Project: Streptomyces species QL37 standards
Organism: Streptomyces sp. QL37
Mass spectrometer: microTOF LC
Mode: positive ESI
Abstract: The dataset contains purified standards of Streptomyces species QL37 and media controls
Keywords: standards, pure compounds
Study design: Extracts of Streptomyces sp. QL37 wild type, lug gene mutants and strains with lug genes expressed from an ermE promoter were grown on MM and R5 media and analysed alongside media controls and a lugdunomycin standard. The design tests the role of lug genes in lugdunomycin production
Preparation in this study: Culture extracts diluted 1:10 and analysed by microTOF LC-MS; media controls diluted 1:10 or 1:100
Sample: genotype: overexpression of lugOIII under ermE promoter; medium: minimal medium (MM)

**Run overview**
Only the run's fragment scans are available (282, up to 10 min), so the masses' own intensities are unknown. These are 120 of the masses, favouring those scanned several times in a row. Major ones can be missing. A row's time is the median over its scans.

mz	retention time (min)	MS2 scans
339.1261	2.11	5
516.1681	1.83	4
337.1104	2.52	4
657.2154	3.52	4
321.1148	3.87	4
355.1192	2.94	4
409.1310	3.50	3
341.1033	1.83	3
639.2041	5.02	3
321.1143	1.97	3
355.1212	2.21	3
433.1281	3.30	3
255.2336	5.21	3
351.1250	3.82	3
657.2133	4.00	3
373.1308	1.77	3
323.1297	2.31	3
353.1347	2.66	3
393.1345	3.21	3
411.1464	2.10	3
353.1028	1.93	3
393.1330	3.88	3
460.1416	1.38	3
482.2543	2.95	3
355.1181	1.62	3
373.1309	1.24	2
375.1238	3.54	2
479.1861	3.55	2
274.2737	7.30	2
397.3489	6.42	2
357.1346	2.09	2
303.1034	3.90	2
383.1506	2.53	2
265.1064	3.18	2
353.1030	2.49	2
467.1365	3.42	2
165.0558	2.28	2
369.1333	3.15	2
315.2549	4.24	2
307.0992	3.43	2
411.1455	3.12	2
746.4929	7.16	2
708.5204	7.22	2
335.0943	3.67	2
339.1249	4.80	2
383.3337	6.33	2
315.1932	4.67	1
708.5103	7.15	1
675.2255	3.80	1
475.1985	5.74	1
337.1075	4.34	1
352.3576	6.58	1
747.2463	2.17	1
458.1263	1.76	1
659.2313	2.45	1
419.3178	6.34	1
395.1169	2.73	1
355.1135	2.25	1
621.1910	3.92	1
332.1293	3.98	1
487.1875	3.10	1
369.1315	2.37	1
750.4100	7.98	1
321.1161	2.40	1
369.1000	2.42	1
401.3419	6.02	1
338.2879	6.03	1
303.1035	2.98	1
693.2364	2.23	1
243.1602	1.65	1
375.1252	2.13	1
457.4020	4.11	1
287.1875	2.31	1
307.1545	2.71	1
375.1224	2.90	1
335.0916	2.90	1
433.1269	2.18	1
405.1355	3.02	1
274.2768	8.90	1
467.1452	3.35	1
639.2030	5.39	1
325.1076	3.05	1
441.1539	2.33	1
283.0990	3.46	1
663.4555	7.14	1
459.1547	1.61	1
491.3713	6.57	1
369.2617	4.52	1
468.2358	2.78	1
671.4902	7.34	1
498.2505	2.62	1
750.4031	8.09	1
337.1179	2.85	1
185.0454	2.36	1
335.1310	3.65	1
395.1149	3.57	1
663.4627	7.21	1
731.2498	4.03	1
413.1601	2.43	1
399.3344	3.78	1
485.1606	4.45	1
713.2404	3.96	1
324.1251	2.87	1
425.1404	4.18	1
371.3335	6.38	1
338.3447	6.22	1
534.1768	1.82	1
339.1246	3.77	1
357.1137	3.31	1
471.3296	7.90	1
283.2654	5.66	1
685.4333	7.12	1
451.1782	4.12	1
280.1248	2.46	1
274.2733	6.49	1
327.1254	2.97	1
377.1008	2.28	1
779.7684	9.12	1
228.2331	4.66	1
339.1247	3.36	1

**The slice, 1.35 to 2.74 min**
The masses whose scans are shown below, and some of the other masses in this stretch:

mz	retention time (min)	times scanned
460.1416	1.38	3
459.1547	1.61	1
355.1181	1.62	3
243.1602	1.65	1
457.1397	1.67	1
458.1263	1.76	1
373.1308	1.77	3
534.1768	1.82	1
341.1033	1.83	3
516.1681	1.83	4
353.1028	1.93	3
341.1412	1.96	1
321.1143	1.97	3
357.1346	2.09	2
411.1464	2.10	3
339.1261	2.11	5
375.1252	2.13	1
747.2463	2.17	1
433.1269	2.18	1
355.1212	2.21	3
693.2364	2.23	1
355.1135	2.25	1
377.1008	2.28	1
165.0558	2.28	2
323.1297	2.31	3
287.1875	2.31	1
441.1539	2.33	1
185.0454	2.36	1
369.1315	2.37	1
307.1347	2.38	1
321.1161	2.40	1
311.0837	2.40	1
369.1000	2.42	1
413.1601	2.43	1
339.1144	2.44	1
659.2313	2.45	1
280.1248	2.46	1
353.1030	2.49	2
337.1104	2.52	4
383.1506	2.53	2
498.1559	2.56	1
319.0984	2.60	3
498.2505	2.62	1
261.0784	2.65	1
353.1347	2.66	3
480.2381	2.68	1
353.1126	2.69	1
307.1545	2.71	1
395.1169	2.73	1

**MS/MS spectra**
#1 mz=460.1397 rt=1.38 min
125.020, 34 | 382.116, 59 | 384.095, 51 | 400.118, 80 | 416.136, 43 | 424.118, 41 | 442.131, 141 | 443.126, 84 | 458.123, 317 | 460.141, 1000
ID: Tentative composition C26H22NO7+.

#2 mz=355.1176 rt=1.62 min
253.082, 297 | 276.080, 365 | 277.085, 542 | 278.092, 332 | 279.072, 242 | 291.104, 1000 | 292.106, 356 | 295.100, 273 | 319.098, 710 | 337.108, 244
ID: Likely formula C20H18O6 ([M+H]+, ion C20H19O6+). (p = 0.94).
Peaks: 277.085: C18H13O3+; 319.098: C20H15O4+; 337.108: C20H17O5+

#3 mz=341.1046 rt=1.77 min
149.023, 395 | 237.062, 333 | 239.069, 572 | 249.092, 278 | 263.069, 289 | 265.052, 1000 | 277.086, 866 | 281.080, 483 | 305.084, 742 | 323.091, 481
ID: Likely formula C19H16O6 ([M+H]+, ion C19H17O6+). (p = 0.91).
Peaks: 149.023: C8H5O3+; 239.069: C15H11O3+; 249.092: C17H13O2+; 263.069: C17H11O3+; 265.052: C16H9O4+; 277.086: C18H13O3+; 281.080: C17H13O4+; 305.084: C19H13O4+; 323.091: C19H15O5+

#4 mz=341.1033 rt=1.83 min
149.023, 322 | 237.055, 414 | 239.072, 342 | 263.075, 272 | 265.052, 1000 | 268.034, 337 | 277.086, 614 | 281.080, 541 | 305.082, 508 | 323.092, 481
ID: Likely formula C19H16O6 ([M+H]+, ion C19H17O6+). (p = 0.92).
Peaks: 149.023: C8H5O3+; 237.055: C15H9O3+; 239.072: C15H11O3+; 265.052: C16H9O4+; 277.086: C18H13O3+; 281.080: C17H13O4+; 305.082: C19H13O4+; 323.092: C19H15O5+

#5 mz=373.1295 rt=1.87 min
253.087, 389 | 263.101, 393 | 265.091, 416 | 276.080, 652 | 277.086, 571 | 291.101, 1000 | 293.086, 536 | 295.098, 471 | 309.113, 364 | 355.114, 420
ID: Likely formula C20H20O7 ([M+H]+, ion C20H21O7+). (p = 0.93).
Peaks: 253.087: C16H13O3+; 277.086: C18H13O3+; 295.098: C18H15O4+; 309.113: C19H17O4+; 355.114: C20H19O6+

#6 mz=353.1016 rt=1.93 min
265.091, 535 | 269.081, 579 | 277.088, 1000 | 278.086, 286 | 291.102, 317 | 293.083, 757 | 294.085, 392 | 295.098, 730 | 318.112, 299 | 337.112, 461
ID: Composition C20H17O6+; not identified further. A better scan would help confirm this.

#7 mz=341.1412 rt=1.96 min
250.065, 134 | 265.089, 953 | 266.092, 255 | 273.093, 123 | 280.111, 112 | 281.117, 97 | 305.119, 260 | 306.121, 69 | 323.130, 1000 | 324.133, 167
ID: Composition C20H21O5+; not identified further. (p = 0.90).
Peaks: 265.089: C17H13O3+; 273.093: C19H13O2+; 281.117: C18H17O3+; 305.119: C20H17O3+; 323.130: C20H19O4+

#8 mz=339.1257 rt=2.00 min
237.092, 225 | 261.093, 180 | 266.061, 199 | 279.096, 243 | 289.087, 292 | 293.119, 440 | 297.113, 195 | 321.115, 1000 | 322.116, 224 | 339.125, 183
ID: Likely formula C20H18O5 ([M+H]+, ion C20H19O5+). (p = 0.80).
Peaks: 237.092: C16H13O2+; 261.093: C18H13O2+; 289.087: C19H13O3+; 293.119: C19H17O3+; 297.113: C18H17O4+; 321.115: C20H17O4+; 339.125: precursor
Structure candidates for C20H18O5 [M+H]+, most likely first: COc1cccc2c1C1Oc3ccc4c(c3C2O1)C(=O)CC(C)(O)C4 0.04; 12-deoxo-12-hydroxy-8-O-methyltetrangomycin, COc1cccc2c1C(=O)c1ccc3c(c1C2O)C(=O)CC(C)(O)C3 0.03; Donghaecyclinone A, COc1cccc2c1C1Oc3ccc4c(c3C2O1)C(=O)CC(C)C4O 0.03; something else 0.90

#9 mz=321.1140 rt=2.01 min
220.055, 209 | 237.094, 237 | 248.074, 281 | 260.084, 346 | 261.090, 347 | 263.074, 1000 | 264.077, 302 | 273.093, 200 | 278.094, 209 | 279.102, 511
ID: Tentative composition C20H17O4+. May be an in-source fragment. (p = 0.83).
Peaks: 261.090: C18H13O2+; 273.093: C19H13O2+; 279.102: C18H15O3+

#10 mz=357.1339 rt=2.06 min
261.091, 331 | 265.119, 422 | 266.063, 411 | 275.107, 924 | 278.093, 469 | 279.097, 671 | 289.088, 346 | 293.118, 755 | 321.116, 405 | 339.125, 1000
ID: Likely formula C20H20O6 ([M+H]+, ion C20H21O6+). (p = 0.78).
Peaks: 261.091: C18H13O2+; 265.119: C18H17O2+; 275.107: C19H15O2+; 289.088: C19H13O3+; 293.118: C19H17O3+; 321.116: C20H17O4+; 339.125: C20H19O5+

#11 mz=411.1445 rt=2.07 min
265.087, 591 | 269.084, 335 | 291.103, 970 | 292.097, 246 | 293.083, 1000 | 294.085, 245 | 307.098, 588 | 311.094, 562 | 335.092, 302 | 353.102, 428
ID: Likely formula C23H22O7 ([M+H]+, ion C23H23O7+). (p = 0.85).
Peaks: 265.087: C17H13O3+; 269.084: C16H13O4+; 293.083: C18H13O4+; 307.098: C19H15O4+; 311.094: C18H15O5+; 335.092: C20H15O5+; 353.102: C20H17O6+

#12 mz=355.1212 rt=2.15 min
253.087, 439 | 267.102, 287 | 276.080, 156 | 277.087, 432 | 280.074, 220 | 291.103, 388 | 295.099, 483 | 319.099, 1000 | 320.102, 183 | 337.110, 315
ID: Likely formula C20H18O6 ([M+H]+, ion C20H19O6+). (p = 0.98).
Peaks: 253.087: C16H13O3+; 267.102: C17H15O3+; 277.087: C18H13O3+; 295.099: C18H15O4+; 319.099: C20H15O4+; 337.110: C20H17O5+

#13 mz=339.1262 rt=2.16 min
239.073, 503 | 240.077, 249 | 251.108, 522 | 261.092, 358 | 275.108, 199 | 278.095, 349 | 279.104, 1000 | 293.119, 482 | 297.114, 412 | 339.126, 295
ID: Composition C20H19O5+; not identified further. (p = 1.00).
Peaks: 239.073: C15H11O3+; 251.108: C17H15O2+; 261.092: C18H13O2+; 275.108: C19H15O2+; 279.104: C18H15O3+; 293.119: C19H17O3+; 297.114: C18H17O4+; 339.126: precursor

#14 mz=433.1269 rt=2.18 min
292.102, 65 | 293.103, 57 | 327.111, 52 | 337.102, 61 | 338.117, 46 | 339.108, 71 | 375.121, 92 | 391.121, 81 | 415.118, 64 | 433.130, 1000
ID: Appears at about the same time as scan 11, and together they fit one molecule, C23H22O7, as [M+H]+ there and [M+Na]+ here. That would make the ion C23H22NaO7+.
Peaks: 293.103: C15H17O6+; 337.102: C18H18NaO5+; 391.121: C23H19O6+; 415.118: C23H20NaO6+; 433.130: precursor

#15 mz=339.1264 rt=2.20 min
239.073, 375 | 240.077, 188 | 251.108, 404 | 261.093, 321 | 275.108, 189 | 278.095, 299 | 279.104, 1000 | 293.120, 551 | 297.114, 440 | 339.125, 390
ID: Likely formula C20H18O5 ([M+H]+, ion C20H19O5+). (p = 0.92).
Peaks: 251.108: C17H15O2+; 261.093: C18H13O2+; 275.108: C19H15O2+; 279.104: C18H15O3+; 293.120: C19H17O3+; 297.114: C18H17O4+; 339.125: precursor
Structure candidates for C20H18O5 [M+H]+, most likely first: COc1cccc2c1C1Oc3ccc4c(c3C2O1)C(=O)CC(C)(O)C4 0.33; COc1cccc2c1C1OC2C23OC12C=CC1=C3C(=O)CC(C)(O)C1 0.08; 12-deoxo-12-hydroxy-8-O-methyltetrangomycin, COc1cccc2c1C(=O)c1ccc3c(c1C2O)C(=O)CC(C)(O)C3 0.07; something else 0.52

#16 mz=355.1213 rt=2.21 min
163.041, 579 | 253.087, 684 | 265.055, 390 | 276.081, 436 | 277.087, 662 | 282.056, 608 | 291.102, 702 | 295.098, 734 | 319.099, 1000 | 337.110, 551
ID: Likely formula C20H18O6 ([M+H]+, ion C20H19O6+). (p = 0.95).
Peaks: 253.087: C16H13O3+; 277.087: C18H13O3+; 295.098: C18H15O4+; 319.099: C20H15O4+; 337.110: C20H17O5+

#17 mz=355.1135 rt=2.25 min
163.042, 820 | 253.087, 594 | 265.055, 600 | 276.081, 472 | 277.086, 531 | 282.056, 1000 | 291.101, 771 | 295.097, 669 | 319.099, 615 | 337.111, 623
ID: Likely metal adduct ion. (p = 0.65)

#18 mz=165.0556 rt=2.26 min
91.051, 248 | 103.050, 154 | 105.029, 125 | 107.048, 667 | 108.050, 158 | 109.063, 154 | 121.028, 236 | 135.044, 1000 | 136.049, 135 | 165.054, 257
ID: Composition C9H9O3+; not identified further. (p = 1.00).
Peaks: 107.048: C7H7O+; 121.028: C7H5O2+; 135.044: C8H7O2+

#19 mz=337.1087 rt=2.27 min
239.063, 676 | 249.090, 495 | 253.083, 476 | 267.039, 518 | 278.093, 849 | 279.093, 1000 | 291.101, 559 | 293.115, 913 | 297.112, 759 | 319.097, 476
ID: Likely formula C20H16O5 ([M+H]+, ion C20H17O5+). (p = 0.79).
Peaks: 249.090: C17H13O2+; 253.083: C16H13O3+; 293.115: C19H17O3+; 319.097: C20H15O4+

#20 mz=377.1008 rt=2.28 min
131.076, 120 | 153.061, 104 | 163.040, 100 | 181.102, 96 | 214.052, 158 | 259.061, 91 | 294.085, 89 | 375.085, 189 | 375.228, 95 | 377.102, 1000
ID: Appears at about the same time as scan 12, and together they fit one molecule, C20H18O6, as [M+H]+ there and [M+Na]+ here. The ion is then C20H18NaO6+.

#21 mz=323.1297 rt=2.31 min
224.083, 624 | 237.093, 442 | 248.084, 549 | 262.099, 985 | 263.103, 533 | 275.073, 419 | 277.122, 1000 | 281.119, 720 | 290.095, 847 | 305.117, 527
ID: Likely formula C20H18O4 ([M+H]+, ion C20H19O4+). (p = 0.97).
Peaks: 237.093: C16H13O2+; 275.073: C18H11O3+; 277.122: C19H17O2+; 281.119: C18H17O3+; 305.117: C20H17O3+

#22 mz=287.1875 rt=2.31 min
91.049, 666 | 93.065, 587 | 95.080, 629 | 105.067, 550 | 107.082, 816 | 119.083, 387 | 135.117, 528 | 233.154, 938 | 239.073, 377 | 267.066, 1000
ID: Mass differences fit 3 H2O to 233.154.

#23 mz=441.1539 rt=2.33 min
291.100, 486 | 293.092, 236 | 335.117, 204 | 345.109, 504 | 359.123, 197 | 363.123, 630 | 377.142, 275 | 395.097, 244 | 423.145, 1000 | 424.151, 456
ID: Mass differences fit H2O to 423.145.

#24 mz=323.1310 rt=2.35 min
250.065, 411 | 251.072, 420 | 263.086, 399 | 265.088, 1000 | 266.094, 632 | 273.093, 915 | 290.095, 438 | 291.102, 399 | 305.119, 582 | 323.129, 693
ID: Composition C20H19O4+; not identified further. (p = 0.95).
Peaks: 251.072: C16H11O3+; 265.088: C17H13O3+; 273.093: C19H13O2+; 305.119: C20H17O3+; 323.129: precursor

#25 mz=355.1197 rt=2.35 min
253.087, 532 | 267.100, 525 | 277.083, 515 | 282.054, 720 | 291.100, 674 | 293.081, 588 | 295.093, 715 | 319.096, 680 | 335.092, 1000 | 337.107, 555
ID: Likely formula C20H18O6 ([M+H]+, ion C20H19O6+). (p = 0.77).
Peaks: 253.087: C16H13O3+; 267.100: C17H15O3+; 277.083: C18H13O3+; 293.081: C18H13O4+; 295.093: C18H15O4+; 319.096: C20H15O4+; 337.107: C20H17O5+

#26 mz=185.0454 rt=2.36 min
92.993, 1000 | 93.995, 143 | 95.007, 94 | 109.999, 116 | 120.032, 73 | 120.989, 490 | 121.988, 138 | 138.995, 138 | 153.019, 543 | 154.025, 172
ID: Composition C8H9O5+; not identified further. A better scan would help confirm this. Some main peaks are unassigned, so the spectrum may be mixed.

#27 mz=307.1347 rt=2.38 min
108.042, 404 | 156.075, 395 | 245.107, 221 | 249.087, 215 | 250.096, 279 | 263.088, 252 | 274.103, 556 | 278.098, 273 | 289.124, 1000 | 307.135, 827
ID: Tentative composition C20H19O3+. Some main peaks are unassigned, so the spectrum may be mixed.

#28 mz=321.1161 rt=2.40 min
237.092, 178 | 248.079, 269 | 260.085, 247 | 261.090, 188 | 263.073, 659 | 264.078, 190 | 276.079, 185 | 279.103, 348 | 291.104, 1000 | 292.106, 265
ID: Tentative composition C20H17O4+. A better scan would help confirm this. (p = 0.71).
Peaks: 237.092: C16H13O2+; 261.090: C18H13O2+; 263.073: C17H11O3+; 279.103: C18H15O3+

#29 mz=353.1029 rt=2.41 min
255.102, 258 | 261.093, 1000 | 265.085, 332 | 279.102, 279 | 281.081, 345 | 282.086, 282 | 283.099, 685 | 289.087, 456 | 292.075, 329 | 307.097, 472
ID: Likely formula C20H16O6 ([M+H]+, ion C20H17O6+). (p = 0.85).
Peaks: 255.102: C16H15O3+; 261.093: C18H13O2+; 265.085: C17H13O3+; 279.102: C18H15O3+; 281.081: C17H13O4+; 283.099: C17H15O4+; 289.087: C19H13O3+; 307.097: C19H15O4+
Structure candidates for C20H16O6 [M+H]+, most likely first: COc1cccc2c1C(=O)c1c(O)cc3c(c1C2=O)C(=O)CC(C)(O)C3 0.08; stemphyperylenol, O=C1CC(O)C2c3ccc(O)c4c3C(c3ccc(O)c1c32)C(O)CC4=O 0.04; something else 0.88

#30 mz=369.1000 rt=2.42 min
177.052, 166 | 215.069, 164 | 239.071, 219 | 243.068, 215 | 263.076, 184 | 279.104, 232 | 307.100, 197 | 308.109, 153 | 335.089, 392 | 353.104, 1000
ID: Composition C20H17O7+; not identified further. A better scan would help confirm this.

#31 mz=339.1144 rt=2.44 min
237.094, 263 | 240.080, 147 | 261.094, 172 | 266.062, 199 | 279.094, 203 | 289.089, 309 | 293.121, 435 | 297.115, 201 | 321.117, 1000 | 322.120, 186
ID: Tentative composition C20H17O5+. The selected precursor is its M+2 isotope peak.

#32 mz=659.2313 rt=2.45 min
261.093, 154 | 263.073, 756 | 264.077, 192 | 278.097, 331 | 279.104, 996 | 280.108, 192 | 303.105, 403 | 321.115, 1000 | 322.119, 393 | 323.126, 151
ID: Formula candidates: C40H35O9+, score 0.12.

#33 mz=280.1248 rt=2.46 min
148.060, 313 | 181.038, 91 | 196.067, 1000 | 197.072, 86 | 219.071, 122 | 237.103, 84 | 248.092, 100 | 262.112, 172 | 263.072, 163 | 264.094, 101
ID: Likely formula C12H17N5OS ([M+H]+, ion C12H18N5OS+). (p = 0.91).
Peaks: 148.060: C6H6N5+; 262.112: C12H16N5S+; 264.094: C11H14N5OS+
Structure candidates for C12H17N5OS [M+H]+, most likely first: CSc1nc(NCC=C(C)CO)c2c(ncn2C)n1 0.14; something else 0.86

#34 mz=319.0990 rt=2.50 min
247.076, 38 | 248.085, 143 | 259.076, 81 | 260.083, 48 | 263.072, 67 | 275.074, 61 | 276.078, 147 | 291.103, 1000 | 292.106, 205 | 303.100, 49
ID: Composition C20H15O4+; not identified further. (p = 0.98).
Peaks: 259.076: C18H11O2+; 263.072: C17H11O3+

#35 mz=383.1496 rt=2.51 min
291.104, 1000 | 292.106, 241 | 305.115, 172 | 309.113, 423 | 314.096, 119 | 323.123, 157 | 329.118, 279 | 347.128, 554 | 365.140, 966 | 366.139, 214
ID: Likely formula C22H22O6 ([M+H]+, ion C22H23O6+). (p = 0.95).
Peaks: 305.115: C20H17O3+; 309.113: C19H17O4+; 329.118: C22H17O3+; 347.128: C22H19O4+; 365.140: C22H21O5+

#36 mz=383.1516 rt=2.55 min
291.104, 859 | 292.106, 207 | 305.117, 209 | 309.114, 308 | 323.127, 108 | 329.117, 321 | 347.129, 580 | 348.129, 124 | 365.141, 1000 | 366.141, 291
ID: Likely formula C22H22O6 ([M+H]+, ion C22H23O6+). (p = 0.96).
Peaks: 305.117: C20H17O3+; 309.114: C19H17O4+; 323.127: C20H19O4+; 329.117: C22H17O3+; 347.129: C22H19O4+; 365.141: C22H21O5+

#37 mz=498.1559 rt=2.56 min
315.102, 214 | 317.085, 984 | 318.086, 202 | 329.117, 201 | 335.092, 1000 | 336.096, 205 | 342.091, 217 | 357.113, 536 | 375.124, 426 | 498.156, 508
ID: Probably not a sample metabolite as such: iron adduct ion, FeC17H34N2O11+. (p = 0.67)

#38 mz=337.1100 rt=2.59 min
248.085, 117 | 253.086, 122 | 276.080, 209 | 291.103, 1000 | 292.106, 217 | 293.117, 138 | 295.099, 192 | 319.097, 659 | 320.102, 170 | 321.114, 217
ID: Formula C20H16O5, ion [M+H]+. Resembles 3-hydroxy-8-methoxy-3-methyl-2,4-dihydrobenzo[a]anthracene-1,7,12-trione (COc1cccc2c1C(=O)c1ccc3c(c1C2=O)C(=O)CC(C)(O)C3) but not peak for peak; possibly an isomer. (Phenylpropanoids and polyketides / Angucyclines).
Peaks: 253.086: C16H13O3+; 293.117: C19H17O3+; 295.099: C18H15O4+; 319.097: C20H15O4+

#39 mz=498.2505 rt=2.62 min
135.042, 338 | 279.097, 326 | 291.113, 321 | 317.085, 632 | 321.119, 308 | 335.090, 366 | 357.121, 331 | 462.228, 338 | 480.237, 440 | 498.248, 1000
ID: Mass differences fit H2O to 480.237, 2 H2O to 462.228.

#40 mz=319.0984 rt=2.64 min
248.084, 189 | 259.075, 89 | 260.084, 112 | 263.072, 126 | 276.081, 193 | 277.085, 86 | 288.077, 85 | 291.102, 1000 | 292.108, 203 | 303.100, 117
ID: Composition C20H15O4+; not identified further. (p = 0.98).
Peaks: 259.075: C18H11O2+; 263.072: C17H11O3+

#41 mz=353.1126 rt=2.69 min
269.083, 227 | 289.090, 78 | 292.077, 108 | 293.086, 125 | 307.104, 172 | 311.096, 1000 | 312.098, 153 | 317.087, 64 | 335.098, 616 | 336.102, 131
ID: Mass differences fit H2O to 335.098, CH2O2 to 307.104. Formula candidates: C17H22ClN2O2S+, score 0.09.

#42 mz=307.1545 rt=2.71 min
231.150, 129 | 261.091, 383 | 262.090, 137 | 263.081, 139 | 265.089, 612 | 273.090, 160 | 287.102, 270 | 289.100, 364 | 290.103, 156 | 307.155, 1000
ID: Composition C15H24NaO5+; not identified further. This ion alone may not settle the call. Some main peaks are unassigned, so the spectrum may be mixed.

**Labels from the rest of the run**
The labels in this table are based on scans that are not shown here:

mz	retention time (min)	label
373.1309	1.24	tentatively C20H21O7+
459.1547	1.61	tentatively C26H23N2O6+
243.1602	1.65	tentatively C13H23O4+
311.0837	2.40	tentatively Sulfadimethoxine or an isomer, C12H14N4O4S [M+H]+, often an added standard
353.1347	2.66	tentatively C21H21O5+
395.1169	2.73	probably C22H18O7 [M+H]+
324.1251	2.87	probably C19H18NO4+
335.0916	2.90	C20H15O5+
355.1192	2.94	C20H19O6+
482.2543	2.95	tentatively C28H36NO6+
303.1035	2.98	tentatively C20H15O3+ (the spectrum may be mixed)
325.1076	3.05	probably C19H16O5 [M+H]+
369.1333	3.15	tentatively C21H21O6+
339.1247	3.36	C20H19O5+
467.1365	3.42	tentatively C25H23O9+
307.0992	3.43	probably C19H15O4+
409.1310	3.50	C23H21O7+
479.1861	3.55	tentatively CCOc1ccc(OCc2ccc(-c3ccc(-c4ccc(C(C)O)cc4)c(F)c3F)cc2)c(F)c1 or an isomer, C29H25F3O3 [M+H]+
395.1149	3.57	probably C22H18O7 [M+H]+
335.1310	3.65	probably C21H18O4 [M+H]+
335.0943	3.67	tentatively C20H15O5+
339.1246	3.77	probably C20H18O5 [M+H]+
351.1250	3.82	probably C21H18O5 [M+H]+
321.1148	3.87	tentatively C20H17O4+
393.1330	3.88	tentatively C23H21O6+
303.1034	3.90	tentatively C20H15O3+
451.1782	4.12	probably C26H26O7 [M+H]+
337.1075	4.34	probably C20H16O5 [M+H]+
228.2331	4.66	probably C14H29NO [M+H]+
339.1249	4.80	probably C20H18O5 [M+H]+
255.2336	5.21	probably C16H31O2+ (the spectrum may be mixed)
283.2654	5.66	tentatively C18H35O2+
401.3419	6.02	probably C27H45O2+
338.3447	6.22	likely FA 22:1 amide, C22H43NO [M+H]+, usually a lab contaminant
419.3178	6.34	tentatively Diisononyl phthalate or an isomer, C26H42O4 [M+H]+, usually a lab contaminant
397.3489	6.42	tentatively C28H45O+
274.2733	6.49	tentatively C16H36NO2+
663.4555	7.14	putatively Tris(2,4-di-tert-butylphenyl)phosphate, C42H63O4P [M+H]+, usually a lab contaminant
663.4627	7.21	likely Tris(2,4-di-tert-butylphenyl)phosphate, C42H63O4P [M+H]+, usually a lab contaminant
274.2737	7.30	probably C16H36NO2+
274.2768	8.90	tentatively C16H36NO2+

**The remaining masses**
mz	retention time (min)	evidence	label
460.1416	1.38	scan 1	tentatively C26H22NO7+
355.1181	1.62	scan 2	probably C20H18O6 [M+H]+
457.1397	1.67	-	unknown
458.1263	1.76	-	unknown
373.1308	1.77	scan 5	probably C20H20O7 [M+H]+
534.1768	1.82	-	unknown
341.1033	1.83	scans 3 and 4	probably C19H16O6 [M+H]+
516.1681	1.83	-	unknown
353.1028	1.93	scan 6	probably C20H17O6+
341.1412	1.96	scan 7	C20H21O5+
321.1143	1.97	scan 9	tentatively C20H17O4+
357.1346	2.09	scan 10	probably C20H20O6 [M+H]+
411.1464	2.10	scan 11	probably C23H22O7 [M+H]+
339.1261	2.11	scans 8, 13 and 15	probably C20H18O5 [M+H]+
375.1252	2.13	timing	probably [M+H-2H2O]+ of the molecule that gives 411.1464 (C23H22O7)
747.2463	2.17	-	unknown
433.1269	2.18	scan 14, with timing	probably [M+Na]+ of the molecule that gives 411.1464 (C23H22O7)
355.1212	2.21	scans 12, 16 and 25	probably C20H18O6 [M+H]+
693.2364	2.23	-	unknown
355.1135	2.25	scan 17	probably a metal adduct ion
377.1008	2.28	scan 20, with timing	probably [M+Na]+ of the molecule that gives 355.1212 (C20H18O6)
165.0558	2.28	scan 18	C9H9O3+
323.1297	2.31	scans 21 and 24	probably C20H18O4 [M+H]+
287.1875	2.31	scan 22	unknown
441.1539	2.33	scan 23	unknown
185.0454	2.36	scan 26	probably C8H9O5+ (the spectrum may be mixed)
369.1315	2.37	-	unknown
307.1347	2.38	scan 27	tentatively C20H19O3+ (the spectrum may be mixed)
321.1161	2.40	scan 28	tentatively C20H17O4+
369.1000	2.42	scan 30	probably C20H17O7+
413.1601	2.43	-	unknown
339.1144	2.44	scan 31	perhaps an isotope peak of C20H17O5+
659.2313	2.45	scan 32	unknown
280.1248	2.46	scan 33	probably C12H17N5OS [M+H]+
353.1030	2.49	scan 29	probably C20H16O6 [M+H]+
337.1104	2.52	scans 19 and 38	tentatively 3-hydroxy-8-methoxy-3-methyl-2,4-dihydrobenzo[a]anthracene-1,7,12-trione or an isomer, C20H16O5 [M+H]+
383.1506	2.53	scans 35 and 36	probably C22H22O6 [M+H]+
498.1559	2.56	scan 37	probably an iron adduct ion
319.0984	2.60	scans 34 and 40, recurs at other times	C20H15O4+ (perhaps background, or a peak's tail)
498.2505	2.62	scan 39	unknown
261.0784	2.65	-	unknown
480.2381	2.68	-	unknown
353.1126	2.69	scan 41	unknown
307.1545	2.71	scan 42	probably C15H24NaO5+ (the spectrum may be mixed)
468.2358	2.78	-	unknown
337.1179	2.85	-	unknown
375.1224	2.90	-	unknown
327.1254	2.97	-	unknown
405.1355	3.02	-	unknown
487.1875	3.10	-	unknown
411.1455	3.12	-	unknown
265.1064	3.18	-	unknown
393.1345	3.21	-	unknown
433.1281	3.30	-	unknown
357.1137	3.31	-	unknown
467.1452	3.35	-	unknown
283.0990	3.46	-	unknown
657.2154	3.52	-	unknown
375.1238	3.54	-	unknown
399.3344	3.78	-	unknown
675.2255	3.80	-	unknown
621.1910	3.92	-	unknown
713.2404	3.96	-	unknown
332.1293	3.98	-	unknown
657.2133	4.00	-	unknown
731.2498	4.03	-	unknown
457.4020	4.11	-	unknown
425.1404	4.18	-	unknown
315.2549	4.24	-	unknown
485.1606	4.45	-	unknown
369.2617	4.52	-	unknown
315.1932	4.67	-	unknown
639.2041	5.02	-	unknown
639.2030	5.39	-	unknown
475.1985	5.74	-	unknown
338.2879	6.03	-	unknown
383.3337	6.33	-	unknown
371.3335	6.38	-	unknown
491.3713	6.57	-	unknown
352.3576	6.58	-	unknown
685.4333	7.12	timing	probably [M+Na]+ of the molecule that gives 663.4555 (putatively Tris(2,4-di-tert-butylphenyl)phosphate), usually a lab contaminant
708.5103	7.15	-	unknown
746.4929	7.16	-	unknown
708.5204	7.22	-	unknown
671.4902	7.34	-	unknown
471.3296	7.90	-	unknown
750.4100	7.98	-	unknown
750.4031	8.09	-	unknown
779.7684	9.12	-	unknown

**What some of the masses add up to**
- At 2.10 min, 3 masses probably come from one molecule, C23H22O7: 411.1464 [M+H]+, 433.1269 [M+Na]+ and 375.1252 [M+H-2H2O]+.
- At 2.21 min, 2 masses probably come from one molecule, C20H18O6: 355.1212 [M+H]+ and 377.1008 [M+Na]+.
- At 7.14 min, 2 masses probably come from one molecule, putatively Tris(2,4-di-tert-butylphenyl)phosphate (C42H63O4P), usually a lab contaminant: 663.4555 [M+H]+ and 685.4333 [M+Na]+.